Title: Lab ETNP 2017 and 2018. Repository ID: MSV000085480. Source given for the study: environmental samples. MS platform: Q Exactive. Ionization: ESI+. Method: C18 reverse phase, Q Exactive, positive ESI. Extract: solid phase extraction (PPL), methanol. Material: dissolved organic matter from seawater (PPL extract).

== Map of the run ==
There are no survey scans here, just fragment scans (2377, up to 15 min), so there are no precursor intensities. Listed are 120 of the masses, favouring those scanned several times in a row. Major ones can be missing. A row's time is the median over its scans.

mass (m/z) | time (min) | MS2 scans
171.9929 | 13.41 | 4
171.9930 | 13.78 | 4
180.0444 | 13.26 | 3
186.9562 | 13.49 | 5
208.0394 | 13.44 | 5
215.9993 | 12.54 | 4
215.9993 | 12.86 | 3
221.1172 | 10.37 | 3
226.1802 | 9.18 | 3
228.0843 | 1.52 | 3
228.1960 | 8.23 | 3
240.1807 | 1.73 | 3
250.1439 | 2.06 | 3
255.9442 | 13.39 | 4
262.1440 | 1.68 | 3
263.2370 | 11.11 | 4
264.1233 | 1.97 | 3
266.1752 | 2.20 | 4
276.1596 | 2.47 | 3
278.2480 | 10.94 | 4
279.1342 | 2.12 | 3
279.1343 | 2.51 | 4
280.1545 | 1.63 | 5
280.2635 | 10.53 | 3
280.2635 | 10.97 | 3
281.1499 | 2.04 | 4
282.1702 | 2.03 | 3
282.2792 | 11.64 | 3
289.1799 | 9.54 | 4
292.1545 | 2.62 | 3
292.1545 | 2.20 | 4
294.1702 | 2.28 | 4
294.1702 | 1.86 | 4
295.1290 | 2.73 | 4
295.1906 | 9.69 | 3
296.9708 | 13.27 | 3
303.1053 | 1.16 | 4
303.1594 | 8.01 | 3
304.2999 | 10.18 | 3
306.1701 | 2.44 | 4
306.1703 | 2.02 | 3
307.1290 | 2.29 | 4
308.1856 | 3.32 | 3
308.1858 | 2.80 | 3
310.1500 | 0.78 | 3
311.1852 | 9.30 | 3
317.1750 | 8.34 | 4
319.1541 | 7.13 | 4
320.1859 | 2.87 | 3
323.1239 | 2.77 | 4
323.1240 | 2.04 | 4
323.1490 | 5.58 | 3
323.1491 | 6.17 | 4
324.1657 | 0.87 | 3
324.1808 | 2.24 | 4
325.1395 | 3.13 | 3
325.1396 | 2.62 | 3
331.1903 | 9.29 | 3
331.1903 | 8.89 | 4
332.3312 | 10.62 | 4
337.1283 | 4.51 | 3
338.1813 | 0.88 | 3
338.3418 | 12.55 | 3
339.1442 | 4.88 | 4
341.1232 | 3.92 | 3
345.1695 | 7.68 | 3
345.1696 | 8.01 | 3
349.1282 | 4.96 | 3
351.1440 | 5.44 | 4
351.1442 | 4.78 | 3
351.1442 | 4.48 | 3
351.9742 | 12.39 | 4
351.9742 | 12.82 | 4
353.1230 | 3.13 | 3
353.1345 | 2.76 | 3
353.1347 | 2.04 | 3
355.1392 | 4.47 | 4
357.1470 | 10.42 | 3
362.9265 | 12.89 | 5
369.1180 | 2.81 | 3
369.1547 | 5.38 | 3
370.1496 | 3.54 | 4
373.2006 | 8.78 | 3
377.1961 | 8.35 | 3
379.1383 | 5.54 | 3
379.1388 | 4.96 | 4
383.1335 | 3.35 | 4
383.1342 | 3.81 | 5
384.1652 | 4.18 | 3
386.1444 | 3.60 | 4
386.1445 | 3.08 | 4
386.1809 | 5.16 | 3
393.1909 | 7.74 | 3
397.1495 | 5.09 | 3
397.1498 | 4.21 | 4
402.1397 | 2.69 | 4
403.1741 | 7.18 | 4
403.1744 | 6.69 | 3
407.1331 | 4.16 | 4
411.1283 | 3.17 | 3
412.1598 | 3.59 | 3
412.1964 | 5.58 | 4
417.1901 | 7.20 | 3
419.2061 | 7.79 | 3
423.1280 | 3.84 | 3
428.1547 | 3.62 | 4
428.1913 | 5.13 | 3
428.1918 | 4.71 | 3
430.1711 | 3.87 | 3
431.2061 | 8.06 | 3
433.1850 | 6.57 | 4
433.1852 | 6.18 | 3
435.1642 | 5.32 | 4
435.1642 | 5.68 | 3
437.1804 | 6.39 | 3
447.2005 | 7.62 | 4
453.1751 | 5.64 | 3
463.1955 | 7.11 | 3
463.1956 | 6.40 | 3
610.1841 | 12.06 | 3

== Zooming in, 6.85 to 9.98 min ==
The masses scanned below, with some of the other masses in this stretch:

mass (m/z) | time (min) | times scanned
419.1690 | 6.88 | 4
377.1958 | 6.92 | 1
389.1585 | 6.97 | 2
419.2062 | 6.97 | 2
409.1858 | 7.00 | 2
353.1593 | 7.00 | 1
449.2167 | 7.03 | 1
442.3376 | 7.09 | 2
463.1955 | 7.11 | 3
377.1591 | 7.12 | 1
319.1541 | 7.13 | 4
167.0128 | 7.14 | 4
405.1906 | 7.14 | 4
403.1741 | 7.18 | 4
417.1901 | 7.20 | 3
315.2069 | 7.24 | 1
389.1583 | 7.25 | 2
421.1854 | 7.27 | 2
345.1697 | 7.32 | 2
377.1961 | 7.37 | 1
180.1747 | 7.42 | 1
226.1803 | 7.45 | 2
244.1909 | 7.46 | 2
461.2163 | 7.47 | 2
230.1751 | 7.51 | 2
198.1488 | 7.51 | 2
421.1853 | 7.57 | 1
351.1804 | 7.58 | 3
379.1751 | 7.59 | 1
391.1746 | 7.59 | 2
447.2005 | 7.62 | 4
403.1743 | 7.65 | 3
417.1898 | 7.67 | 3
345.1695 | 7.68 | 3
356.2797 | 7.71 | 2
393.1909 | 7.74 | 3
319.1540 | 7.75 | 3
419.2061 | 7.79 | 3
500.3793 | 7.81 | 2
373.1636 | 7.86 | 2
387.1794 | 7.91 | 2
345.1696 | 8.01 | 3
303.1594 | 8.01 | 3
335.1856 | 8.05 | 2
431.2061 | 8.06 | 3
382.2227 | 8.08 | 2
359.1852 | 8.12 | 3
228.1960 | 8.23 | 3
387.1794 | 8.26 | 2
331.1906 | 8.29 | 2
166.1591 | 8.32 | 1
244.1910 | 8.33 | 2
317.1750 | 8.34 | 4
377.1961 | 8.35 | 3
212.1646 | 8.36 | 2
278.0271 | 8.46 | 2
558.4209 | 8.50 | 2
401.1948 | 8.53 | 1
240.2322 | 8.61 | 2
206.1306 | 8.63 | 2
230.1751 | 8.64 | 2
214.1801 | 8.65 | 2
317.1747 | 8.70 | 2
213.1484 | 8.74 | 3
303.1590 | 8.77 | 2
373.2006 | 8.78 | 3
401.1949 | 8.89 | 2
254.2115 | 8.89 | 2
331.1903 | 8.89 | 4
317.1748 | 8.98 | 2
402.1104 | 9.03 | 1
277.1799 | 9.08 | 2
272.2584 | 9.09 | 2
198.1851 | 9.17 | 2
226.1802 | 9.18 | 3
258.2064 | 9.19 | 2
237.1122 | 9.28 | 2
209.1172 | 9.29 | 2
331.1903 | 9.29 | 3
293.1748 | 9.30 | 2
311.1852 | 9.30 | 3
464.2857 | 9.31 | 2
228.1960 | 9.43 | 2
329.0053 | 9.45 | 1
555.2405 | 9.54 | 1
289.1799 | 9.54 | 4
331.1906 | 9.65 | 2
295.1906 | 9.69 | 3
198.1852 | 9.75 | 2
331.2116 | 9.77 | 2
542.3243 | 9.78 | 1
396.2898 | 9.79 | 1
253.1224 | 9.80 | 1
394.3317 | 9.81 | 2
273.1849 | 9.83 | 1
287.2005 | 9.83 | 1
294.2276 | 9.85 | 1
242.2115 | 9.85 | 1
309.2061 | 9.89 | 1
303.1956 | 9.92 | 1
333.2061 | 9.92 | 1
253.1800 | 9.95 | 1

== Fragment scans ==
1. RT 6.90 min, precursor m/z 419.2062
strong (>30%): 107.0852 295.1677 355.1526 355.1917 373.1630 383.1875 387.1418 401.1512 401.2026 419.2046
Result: Ion formula probably C23H31O7+.

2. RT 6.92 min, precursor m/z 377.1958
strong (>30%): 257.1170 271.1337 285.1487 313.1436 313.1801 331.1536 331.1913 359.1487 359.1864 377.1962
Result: Likely formula C21H28O6 ([M+H]+, ion C21H29O6+). Confidence 0.88.
Assigned peaks:
- 257.1170 = C16H17O3+
- 271.1337 = C17H19O3+
- 285.1487 = C18H21O3+ (loss of C3H8O3)
- 313.1436 = C19H21O4+
- 313.1801 = C20H25O3+ (loss of CH2O2 + H2O)
- 331.1536 = C19H23O5+ (loss of C2H6O)
- 331.1913 = C20H27O4+ (loss of CH2O2)
- 359.1864 = C21H27O5+ (loss of H2O)
- 377.1962 = precursor

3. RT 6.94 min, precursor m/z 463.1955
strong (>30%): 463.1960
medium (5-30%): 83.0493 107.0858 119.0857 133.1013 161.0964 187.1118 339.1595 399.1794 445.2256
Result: Ion formula probably C24H31O9+. A better scan would help confirm this. Confidence 0.86.
Assigned peaks:
- 83.0493 = C5H7O+
- 107.0858 = C8H11+
- 119.0857 = C9H11+
- 133.1013 = C10H13+
- 161.0964 = C11H13O+
- 187.1118 = C13H15O+
- 339.1595 = C21H23O4+
- 399.1794 = C23H27O6+ (loss of CH2O2 + H2O)
- 463.1960 = precursor
Possible structures for C24H30O9 [M+H]+ (probability):
- COC(=O)C1CC(OC(C)=O)C(=O)C2C1(C)CCC1C(=O)OC(C(O)c3ccco3)CC12C 12%
- Retrocalamin, COC(=O)CC(O)C1(C)CC(=O)C(O)C2(C)C1CCC1(C)C(c3ccoc3)OC(=O)C3OC312 7%
- COC(=O)C1CC(OC(C)=O)C(=O)C2C1(C)CCC1C(=O)OC(c3ccoc3CO)CC12C 4%
- none of these 77%

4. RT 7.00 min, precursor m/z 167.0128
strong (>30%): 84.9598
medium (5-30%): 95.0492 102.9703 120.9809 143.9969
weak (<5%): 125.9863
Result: Likely inorganic or metal-containing ion. Confidence 0.80.

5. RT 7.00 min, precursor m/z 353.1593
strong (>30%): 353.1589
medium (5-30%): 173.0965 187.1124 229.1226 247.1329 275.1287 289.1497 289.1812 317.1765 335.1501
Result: Likely formula C18H24O7 ([M+H]+, ion C18H25O7+). Confidence 0.83.
Assigned peaks:
- 173.0965 = C12H13O+
- 187.1124 = C13H15O+
- 229.1226 = C15H17O2+
- 247.1329 = C15H19O3+
- 275.1287 = C16H19O4+ (loss of C2H6O3)
- 335.1501 = C18H23O6+ (loss of H2O)
- 353.1589 = precursor

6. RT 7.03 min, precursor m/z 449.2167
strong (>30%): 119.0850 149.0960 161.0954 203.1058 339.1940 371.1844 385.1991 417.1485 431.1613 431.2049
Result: Likely formula C24H32O8 ([M+H]+, ion C24H33O8+). Confidence 0.89.
Assigned peaks:
- 119.0850 = C9H11+
- 149.0960 = C10H13O+
- 161.0954 = C11H13O+
- 371.1844 = C22H27O5+ (loss of C2H6O3)

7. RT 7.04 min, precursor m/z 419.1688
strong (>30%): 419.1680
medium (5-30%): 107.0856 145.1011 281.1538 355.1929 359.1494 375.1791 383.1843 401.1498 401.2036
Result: Ion formula probably C22H27O8+. A better scan would help confirm this. Confidence 0.82.
Assigned peaks:
- 107.0856 = C8H11+
- 145.1011 = C11H13+
- 281.1538 = C19H21O2+
- 359.1494 = C20H23O6+ (loss of C2H4O2)
- 419.1680 = precursor

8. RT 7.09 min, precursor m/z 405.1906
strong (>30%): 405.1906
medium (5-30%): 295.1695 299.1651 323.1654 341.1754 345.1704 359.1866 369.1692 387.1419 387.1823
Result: Likely formula C22H28O7 ([M+H]+, ion C22H29O7+). Confidence 0.84.
Assigned peaks:
- 295.1695 = C20H23O2+
- 299.1651 = C19H23O3+
- 341.1754 = C21H25O4+ (loss of CH2O2 + H2O)
- 345.1704 = C20H25O5+ (loss of C2H4O2)
- 359.1866 = C21H27O5+ (loss of CH2O2)
- 369.1692 = C22H25O5+ (loss of 2 H2O)
- 405.1906 = precursor

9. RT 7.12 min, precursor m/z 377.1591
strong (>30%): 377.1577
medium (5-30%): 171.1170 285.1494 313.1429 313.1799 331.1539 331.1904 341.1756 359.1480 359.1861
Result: The ion is C20H25O7+. Confidence 1.00.
Assigned peaks:
- 171.1170 = C13H15+
- 285.1494 = C18H21O3+ (loss of C2H4O4)
- 313.1429 = C19H21O4+ (loss of CH2O2 + H2O)
- 331.1539 = C19H23O5+ (loss of CH2O2)
- 377.1577 = precursor

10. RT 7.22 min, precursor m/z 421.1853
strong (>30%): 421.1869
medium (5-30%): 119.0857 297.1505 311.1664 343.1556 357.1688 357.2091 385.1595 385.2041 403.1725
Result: The ion is C22H29O8+.

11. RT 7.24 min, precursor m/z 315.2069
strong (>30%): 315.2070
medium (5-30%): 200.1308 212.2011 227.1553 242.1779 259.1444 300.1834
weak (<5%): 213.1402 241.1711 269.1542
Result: The ion is C19H27N2O2+. A better scan would help confirm this. Confidence 0.97.
Assigned peaks:
- 200.1308 = C13H16N2+•
- 227.1553 = C15H19N2+ (loss of C4H8O2)
- 241.1711 = C16H21N2+ (loss of C3H6O2)
- 242.1779 = C16H22N2+•
- 259.1444 = C15H19N2O2+ (loss of C4H8)
- 269.1542 = C18H21O2+ (loss of CH6N2)
- 300.1834 = C18H24N2O2+•
- 315.2070 = precursor

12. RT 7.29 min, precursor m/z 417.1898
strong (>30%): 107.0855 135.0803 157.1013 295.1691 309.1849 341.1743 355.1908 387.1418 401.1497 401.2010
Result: Ion formula probably C23H29O7+. Confidence 0.56.
Assigned peaks:
- 107.0855 = C8H11+
- 135.0803 = C9H11O+
- 157.1013 = C12H13+
- 295.1691 = C20H23O2+
- 309.1849 = C21H25O2+
- 341.1743 = C21H25O4+ (loss of C2H4O3)
- 355.1908 = C22H27O4+ (loss of CH2O3)

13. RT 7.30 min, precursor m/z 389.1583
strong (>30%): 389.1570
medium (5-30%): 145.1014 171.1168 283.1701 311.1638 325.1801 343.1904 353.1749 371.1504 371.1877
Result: Ion formula probably C19H26NaO7+. Confidence 0.74.
Assigned peaks:
- 145.1014 = C11H13+
- 171.1168 = C13H15+
- 389.1570 = precursor

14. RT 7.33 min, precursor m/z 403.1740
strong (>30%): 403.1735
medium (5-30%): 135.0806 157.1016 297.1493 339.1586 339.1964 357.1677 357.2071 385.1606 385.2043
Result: The ion is C22H27O7+. A better scan would help confirm this. Confidence 0.94.
Assigned peaks:
- 135.0806 = C9H11O+
- 157.1016 = C12H13+
- 297.1493 = C19H21O3+
- 339.1586 = C21H23O4+ (loss of CH2O2 + H2O)
- 403.1735 = precursor

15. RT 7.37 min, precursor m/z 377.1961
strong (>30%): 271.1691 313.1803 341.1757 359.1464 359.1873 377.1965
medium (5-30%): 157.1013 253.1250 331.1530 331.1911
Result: Likely formula C21H28O6 ([M+H]+, ion C21H29O6+). Confidence 0.94.
Assigned peaks:
- 157.1013 = C12H13+
- 271.1691 = C18H23O2+
- 313.1803 = C20H25O3+ (loss of CH2O2 + H2O)
- 331.1911 = C20H27O4+ (loss of CH2O2)
- 341.1757 = C21H25O4+ (loss of 2 H2O)
- 377.1965 = precursor

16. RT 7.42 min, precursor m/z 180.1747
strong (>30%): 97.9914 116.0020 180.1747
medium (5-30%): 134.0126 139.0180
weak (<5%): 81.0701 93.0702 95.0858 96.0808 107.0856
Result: The ion is C12H22N+. A better scan would help confirm this. Some main peaks are unassigned, so the spectrum may be mixed.

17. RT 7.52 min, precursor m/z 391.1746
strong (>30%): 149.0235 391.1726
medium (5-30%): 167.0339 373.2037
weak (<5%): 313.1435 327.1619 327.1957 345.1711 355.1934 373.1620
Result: Likely formula C21H26O7 ([M+H]+, ion C21H27O7+). Confidence 0.81.
Assigned peaks:
- 149.0235 = C8H5O3+
- 167.0339 = C8H7O4+
- 391.1726 = precursor

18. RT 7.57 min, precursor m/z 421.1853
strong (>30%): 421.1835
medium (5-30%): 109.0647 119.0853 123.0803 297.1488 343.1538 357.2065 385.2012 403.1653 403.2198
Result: Ion formula probably C22H29O8+. Confidence 0.80.
Assigned peaks:
- 109.0647 = C7H9O+
- 119.0853 = C9H11+
- 123.0803 = C8H11O+
- 297.1488 = C19H21O3+
- 343.1538 = C20H23O5+ (loss of C2H6O3)
- 421.1835 = precursor

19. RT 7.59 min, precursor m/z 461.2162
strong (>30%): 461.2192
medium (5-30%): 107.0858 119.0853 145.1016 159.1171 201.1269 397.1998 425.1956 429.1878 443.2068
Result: Ion formula probably C25H33O8+. Confidence 0.57.
Assigned peaks:
- 107.0858 = C8H11+
- 119.0853 = C9H11+
- 145.1016 = C11H13+
- 159.1171 = C12H15+
- 201.1269 = C14H17O+
- 425.1956 = C25H29O6+ (loss of 2 H2O)
- 443.2068 = C25H31O7+ (loss of H2O)
- 461.2192 = precursor

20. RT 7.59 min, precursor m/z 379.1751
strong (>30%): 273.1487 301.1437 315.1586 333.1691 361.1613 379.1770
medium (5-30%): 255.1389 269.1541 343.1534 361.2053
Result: Likely formula C20H26O7 ([M+H]+, ion C20H27O7+). Confidence 0.93.
Assigned peaks:
- 255.1389 = C17H19O2+
- 269.1541 = C18H21O2+
- 273.1487 = C17H21O3+
- 301.1437 = C18H21O4+ (loss of C2H6O3)
- 315.1586 = C19H23O4+ (loss of CH2O2 + H2O)
- 333.1691 = C19H25O5+ (loss of CH2O2)
- 343.1534 = C20H23O5+ (loss of 2 H2O)
- 379.1770 = precursor

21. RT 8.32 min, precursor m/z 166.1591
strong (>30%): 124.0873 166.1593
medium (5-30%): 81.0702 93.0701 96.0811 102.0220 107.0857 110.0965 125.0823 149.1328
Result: Ion formula probably C11H20N+. Possibly formed in the source.

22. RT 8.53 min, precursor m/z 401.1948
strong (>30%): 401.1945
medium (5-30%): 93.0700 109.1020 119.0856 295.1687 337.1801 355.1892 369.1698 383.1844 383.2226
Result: Ion formula probably C23H29O6+. A better scan would help confirm this. Confidence 0.89.
Assigned peaks:
- 93.0700 = C7H9+
- 109.1020 = C8H13+
- 119.0856 = C9H11+
- 295.1687 = C20H23O2+
- 337.1801 = C22H25O3+ (loss of CH2O2 + H2O)
- 369.1698 = C22H25O5+ (loss of CH4O)
- 383.1844 = C23H27O5+ (loss of H2O)
- 401.1945 = precursor
Possible structures for C23H28O6 [M+H]+ (probability):
- CC12CCC(=O)C=C1CC(C(=O)O)C1C3CCC4(CCC(=O)O4)C3(C)CC3OC312 32%
- CC12CC3OC34C(C3CC5(CC(=O)CCC54C)OC3=O)C1CCC21CCC(=O)O1 13%
- CC12CCC(=O)C=C1CC(C(=O)O)C1C2C(=O)CC2(C)C1CCC21CCC(=O)O1 4%
- CC12CCC(=O)C=C1C(O)C1C(=O)OC23CCC2(C)C(CCC24CCC(=O)O4)C13 3%
- COC(=O)C1CC2=CC(=O)CCC2C23OC2CC2(C)C(CCC24CCC(=O)O4)C13 3%
- none of these 45%

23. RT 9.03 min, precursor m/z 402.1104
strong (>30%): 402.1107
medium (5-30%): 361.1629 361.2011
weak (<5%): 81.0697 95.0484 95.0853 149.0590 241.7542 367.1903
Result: The ion is C25H17NNaO3+. This ion alone may not settle the call.

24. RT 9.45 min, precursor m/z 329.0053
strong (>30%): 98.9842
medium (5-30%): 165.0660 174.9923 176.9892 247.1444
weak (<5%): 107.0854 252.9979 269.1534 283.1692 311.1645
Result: Ion formula probably C9H19Cl3O4P+. What was isolated is the M+2 isotope of that ion. Confidence 0.77.

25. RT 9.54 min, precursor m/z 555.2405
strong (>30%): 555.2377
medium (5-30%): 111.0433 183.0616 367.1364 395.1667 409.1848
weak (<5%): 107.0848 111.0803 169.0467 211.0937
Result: Fragments with one fitting formula: 111.0803 C7H11O+.

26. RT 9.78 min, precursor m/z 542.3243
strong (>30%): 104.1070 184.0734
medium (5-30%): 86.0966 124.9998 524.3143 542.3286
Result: Level 3: LPC 20:5 | C28H48NO7P | [M+H]+. The chain is known only by its carbons and double bonds.
Assigned peaks:
- 86.0966 = C5H12N+
- 104.1070 = C5H14NO+
- 124.9998 = C2H6O4P+
- 184.0734 = C5H15NO4P+
- 524.3143 = C28H47NO6P+ (loss of H2O)
- 542.3286 = precursor

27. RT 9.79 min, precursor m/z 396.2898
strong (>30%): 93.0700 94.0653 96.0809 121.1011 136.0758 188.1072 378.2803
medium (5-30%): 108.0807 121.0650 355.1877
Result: The ion is C26H38NO2+. Confidence 0.99.
Assigned peaks:
- 93.0700 = C7H9+
- 94.0653 = C6H8N+
- 96.0809 = C6H10N+
- 108.0807 = C7H10N+
- 121.0650 = C8H9O+
- 121.1011 = C9H13+
- 136.0758 = C8H10NO+
- 188.1072 = C12H14NO+
- 378.2803 = C26H36NO+ (loss of H2O)

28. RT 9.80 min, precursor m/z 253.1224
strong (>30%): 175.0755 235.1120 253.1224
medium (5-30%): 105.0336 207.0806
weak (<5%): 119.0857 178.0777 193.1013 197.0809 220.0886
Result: Likely formula C17H16O2 ([M+H]+, ion C17H17O2+). Confidence 0.99.
Assigned peaks:
- 105.0336 = C7H5O+
- 175.0755 = C11H11O2+ (loss of C6H6)
- 207.0806 = C15H11O+ (loss of C2H6O)
- 235.1120 = C17H15O+ (loss of H2O)
- 253.1224 = precursor

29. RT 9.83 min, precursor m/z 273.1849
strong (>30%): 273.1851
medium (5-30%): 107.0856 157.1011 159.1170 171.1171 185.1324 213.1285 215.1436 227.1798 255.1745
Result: The ion is C18H25O2+. Confidence 1.00.
Assigned peaks:
- 107.0856 = C8H11+
- 157.1011 = C12H13+
- 159.1170 = C12H15+
- 171.1171 = C13H15+
- 185.1324 = C14H17+ (loss of C4H8O2)
- 213.1285 = C15H17O+ (loss of C3H8O)
- 215.1436 = C15H19O+ (loss of C3H6O)
- 227.1798 = C17H23+ (loss of CH2O2)
- 255.1745 = C18H23O+ (loss of H2O)
- 273.1851 = precursor

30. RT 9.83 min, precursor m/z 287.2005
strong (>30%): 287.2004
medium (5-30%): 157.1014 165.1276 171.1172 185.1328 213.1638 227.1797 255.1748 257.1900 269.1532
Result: The ion is C19H27O2+. Confidence 1.00.
Assigned peaks:
- 157.1014 = C12H13+
- 165.1276 = C11H17O+
- 171.1172 = C13H15+
- 185.1328 = C14H17+
- 213.1638 = C16H21+ (loss of C3H6O2)
- 227.1797 = C17H23+ (loss of C2H4O2)
- 255.1748 = C18H23O+ (loss of CH4O)
- 257.1900 = C18H25O+ (loss of CH2O)
- 287.2004 = precursor

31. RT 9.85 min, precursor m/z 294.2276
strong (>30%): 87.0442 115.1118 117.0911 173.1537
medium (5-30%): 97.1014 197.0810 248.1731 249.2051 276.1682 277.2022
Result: Likely formula C14H28O5 ([M+NH4]+, ion C14H32NO5+). Confidence 0.94.
Assigned peaks:
- 87.0442 = C4H7O2+
- 97.1014 = C7H13+
- 115.1118 = C7H15O+
- 117.0911 = C6H13O2+
- 173.1537 = C10H21O2+
Possible structures for C14H28O5 [M+NH4]+ (probability):
- 2-[2-(2-butoxypropoxy)propoxy]propyl formate, CCCCOC(C)COC(C)COC(C)COC=O 9%
- CCCCOCC(C)OCC(C)OCC(C)OC=O (in silico) 7%
- CCCCOCCCOCCCOCCCOC=O (in silico) 3%
- 2-[2-(2-butan-2-yloxypropoxy)propoxy]propyl formate, CCC(C)OC(C)COC(C)COC(C)COC=O 3%
- none of these 78%

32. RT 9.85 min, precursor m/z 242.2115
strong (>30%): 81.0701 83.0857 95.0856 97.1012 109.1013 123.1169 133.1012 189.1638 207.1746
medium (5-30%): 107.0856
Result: The ion is C14H28NO2+. Confidence 1.00.
Assigned peaks:
- 81.0701 = C6H9+
- 83.0857 = C6H11+
- 95.0856 = C7H11+
- 97.1012 = C7H13+
- 107.0856 = C8H11+
- 109.1013 = C8H13+
- 123.1169 = C9H15+
- 133.1012 = C10H13+
- 189.1638 = C14H21+ (loss of 2 H2O + NH3)
- 207.1746 = C14H23O+ (loss of H2O + NH3)

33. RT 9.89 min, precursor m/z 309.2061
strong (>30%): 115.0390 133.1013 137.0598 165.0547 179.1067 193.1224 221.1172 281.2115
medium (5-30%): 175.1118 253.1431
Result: The ion is C18H29O4+. Confidence 1.00.
Assigned peaks:
- 115.0390 = C5H7O3+
- 133.1013 = C10H13+
- 137.0598 = C8H9O2+
- 165.0547 = C9H9O3+
- 175.1118 = C12H15O+
- 179.1067 = C11H15O2+
- 193.1224 = C12H17O2+
- 221.1172 = C13H17O3+ (loss of C5H12O)
- 253.1431 = C14H21O4+ (loss of C4H8)
- 281.2115 = C17H29O3+ (loss of CO)

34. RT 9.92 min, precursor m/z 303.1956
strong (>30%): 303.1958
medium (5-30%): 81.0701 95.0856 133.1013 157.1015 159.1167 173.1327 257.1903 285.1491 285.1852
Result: The ion is C19H27O3+. Confidence 1.00.
Assigned peaks:
- 81.0701 = C6H9+
- 95.0856 = C7H11+
- 133.1013 = C10H13+
- 157.1015 = C12H13+
- 159.1167 = C12H15+
- 173.1327 = C13H17+
- 257.1903 = C18H25O+ (loss of CH2O2)
- 285.1852 = C19H25O2+ (loss of H2O)
- 303.1958 = precursor

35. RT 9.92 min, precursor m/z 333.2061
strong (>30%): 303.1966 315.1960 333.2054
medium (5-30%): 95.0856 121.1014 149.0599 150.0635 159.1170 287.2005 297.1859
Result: The ion is C20H29O4+. Confidence 1.00.
Assigned peaks:
- 95.0856 = C7H11+
- 121.1014 = C9H13+
- 149.0599 = C9H9O2+
- 159.1170 = C12H15+
- 287.2005 = C19H27O2+ (loss of CH2O2)
- 297.1859 = C20H25O2+ (loss of 2 H2O)
- 303.1966 = C19H27O3+ (loss of CH2O)
- 315.1960 = C20H27O3+ (loss of H2O)
- 333.2054 = precursor

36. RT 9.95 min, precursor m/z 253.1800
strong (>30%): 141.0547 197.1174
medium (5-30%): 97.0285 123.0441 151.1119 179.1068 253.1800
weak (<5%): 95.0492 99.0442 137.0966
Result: Likely formula C15H24O3 ([M+H]+, ion C15H25O3+). Confidence 0.93.
Assigned peaks:
- 95.0492 = C6H7O+
- 97.0285 = C5H5O2+
- 123.0441 = C7H7O2+
- 141.0547 = C7H9O3+
- 151.1119 = C10H15O+
- 179.1068 = C11H15O2+ (loss of C4H10O)
- 197.1174 = C11H17O3+ (loss of C4H8)
- 253.1800 = precursor
Possible structures for C15H24O3 [M+H]+ (probability):
- 5,7-ditert-butyl-8-oxabicyclo[3.2.1]octane-3,6-dione, CC(C)(C)C1C(=O)C2(C(C)(C)C)CC(=O)CC1O2 9%
- CC(C)(C)CC(=O)C=CC=CC(=O)OC(C)(C)C (in silico) 4%
- none of these 87%

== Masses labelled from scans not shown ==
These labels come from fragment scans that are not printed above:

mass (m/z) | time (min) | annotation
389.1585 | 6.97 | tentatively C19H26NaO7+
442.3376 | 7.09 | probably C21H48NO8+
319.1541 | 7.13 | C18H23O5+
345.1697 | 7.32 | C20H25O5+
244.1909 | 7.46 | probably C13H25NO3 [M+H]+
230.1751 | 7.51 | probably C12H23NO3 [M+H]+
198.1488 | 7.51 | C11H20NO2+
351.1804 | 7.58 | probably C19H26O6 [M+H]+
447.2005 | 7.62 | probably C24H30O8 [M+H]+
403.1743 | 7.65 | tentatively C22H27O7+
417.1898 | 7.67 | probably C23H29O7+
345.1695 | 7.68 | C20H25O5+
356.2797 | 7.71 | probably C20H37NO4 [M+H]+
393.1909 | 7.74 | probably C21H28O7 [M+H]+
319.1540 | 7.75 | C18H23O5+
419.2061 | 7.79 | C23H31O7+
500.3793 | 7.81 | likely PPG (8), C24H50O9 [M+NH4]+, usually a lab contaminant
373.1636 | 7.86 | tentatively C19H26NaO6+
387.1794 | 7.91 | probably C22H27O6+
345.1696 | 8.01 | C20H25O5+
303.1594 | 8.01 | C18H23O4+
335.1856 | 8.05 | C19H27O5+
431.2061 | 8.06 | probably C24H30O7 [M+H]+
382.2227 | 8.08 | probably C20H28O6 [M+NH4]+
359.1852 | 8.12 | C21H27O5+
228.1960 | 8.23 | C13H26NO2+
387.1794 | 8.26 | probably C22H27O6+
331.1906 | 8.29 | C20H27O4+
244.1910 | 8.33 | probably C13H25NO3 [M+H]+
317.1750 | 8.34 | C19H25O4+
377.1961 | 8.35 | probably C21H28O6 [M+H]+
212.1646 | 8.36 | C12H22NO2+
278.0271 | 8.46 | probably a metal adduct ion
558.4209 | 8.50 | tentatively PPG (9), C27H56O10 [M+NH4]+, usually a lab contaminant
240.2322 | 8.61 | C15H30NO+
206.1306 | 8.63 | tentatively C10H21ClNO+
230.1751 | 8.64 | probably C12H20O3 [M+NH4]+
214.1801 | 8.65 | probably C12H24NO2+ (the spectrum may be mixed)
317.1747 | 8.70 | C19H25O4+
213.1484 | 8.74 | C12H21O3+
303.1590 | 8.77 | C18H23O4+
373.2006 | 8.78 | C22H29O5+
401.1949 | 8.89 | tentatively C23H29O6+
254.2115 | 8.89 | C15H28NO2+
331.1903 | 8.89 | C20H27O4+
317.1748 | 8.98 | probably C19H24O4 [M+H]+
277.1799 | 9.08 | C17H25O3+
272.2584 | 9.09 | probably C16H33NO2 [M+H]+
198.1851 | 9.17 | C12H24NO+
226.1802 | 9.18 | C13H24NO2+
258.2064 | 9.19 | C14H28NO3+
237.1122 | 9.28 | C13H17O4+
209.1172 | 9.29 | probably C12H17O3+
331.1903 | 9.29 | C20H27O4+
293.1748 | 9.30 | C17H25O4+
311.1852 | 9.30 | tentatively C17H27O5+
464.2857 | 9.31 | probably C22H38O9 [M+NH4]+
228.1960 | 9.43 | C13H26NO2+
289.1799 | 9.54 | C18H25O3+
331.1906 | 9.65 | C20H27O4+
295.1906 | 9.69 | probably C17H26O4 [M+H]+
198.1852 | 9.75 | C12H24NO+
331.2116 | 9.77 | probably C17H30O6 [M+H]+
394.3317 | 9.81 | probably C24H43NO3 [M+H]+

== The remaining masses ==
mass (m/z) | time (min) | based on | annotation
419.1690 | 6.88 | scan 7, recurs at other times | tentatively C22H27O8+ (perhaps background, or a peak's tail)
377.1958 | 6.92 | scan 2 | probably C21H28O6 [M+H]+
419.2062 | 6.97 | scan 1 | tentatively C23H31O7+
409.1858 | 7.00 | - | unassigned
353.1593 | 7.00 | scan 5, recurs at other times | probably C18H24O7 [M+H]+ (perhaps background, or a peak's tail)
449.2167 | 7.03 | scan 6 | probably C24H32O8 [M+H]+
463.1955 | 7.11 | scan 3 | tentatively C24H31O9+
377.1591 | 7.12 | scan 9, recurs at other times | C20H25O7+ (perhaps background, or a peak's tail)
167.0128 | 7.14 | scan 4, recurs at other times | probably an inorganic or metal-containing ion (perhaps background, or a peak's tail)
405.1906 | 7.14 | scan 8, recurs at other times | probably C22H28O7 [M+H]+ (perhaps background, or a peak's tail)
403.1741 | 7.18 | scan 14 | probably C22H27O7+
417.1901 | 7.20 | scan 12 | tentatively C23H29O7+
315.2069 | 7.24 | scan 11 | probably C19H27N2O2+
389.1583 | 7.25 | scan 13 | tentatively C19H26NaO7+
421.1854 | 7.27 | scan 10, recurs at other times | probably C22H29O8+ (perhaps background, or a peak's tail)
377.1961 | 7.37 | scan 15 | probably C21H28O6 [M+H]+
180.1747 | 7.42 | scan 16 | probably C12H22N+ (the spectrum may be mixed)
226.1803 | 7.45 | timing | probably [M+H-H2O]+ of the molecule that gives 244.1909 (C13H25NO3)
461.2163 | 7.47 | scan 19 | tentatively C25H33O8+
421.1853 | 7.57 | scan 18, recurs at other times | tentatively C22H29O8+ (perhaps background, or a peak's tail)
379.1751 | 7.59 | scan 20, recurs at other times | probably C20H26O7 [M+H]+ (perhaps background, or a peak's tail)
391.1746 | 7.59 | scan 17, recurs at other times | probably C21H26O7 [M+H]+ (perhaps background, or a peak's tail)
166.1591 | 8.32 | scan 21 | tentatively C11H20N+
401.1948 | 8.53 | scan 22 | tentatively C23H29O6+
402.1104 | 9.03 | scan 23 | probably C25H17NNaO3+
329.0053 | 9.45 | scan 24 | perhaps an isotope peak of C9H19Cl3O4P+
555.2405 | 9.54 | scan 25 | unassigned
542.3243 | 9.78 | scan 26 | LPC 20:5, C28H48NO7P [M+H]+
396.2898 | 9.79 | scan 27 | C26H38NO2+
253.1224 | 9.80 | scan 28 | probably C17H16O2 [M+H]+
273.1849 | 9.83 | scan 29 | C18H25O2+
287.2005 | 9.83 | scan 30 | C19H27O2+
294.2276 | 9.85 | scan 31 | probably C14H28O5 [M+NH4]+
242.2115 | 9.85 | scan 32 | C14H28NO2+
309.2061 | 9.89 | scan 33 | C18H29O4+
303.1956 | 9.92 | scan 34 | C19H27O3+
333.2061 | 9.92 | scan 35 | C20H29O4+
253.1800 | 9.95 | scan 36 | probably C15H24O3 [M+H]+

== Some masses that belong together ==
- At 7.46 min, 2 masses probably come from one molecule, C13H25NO3: 244.1909 [M+H]+ and 226.1803 [M+H-H2O]+.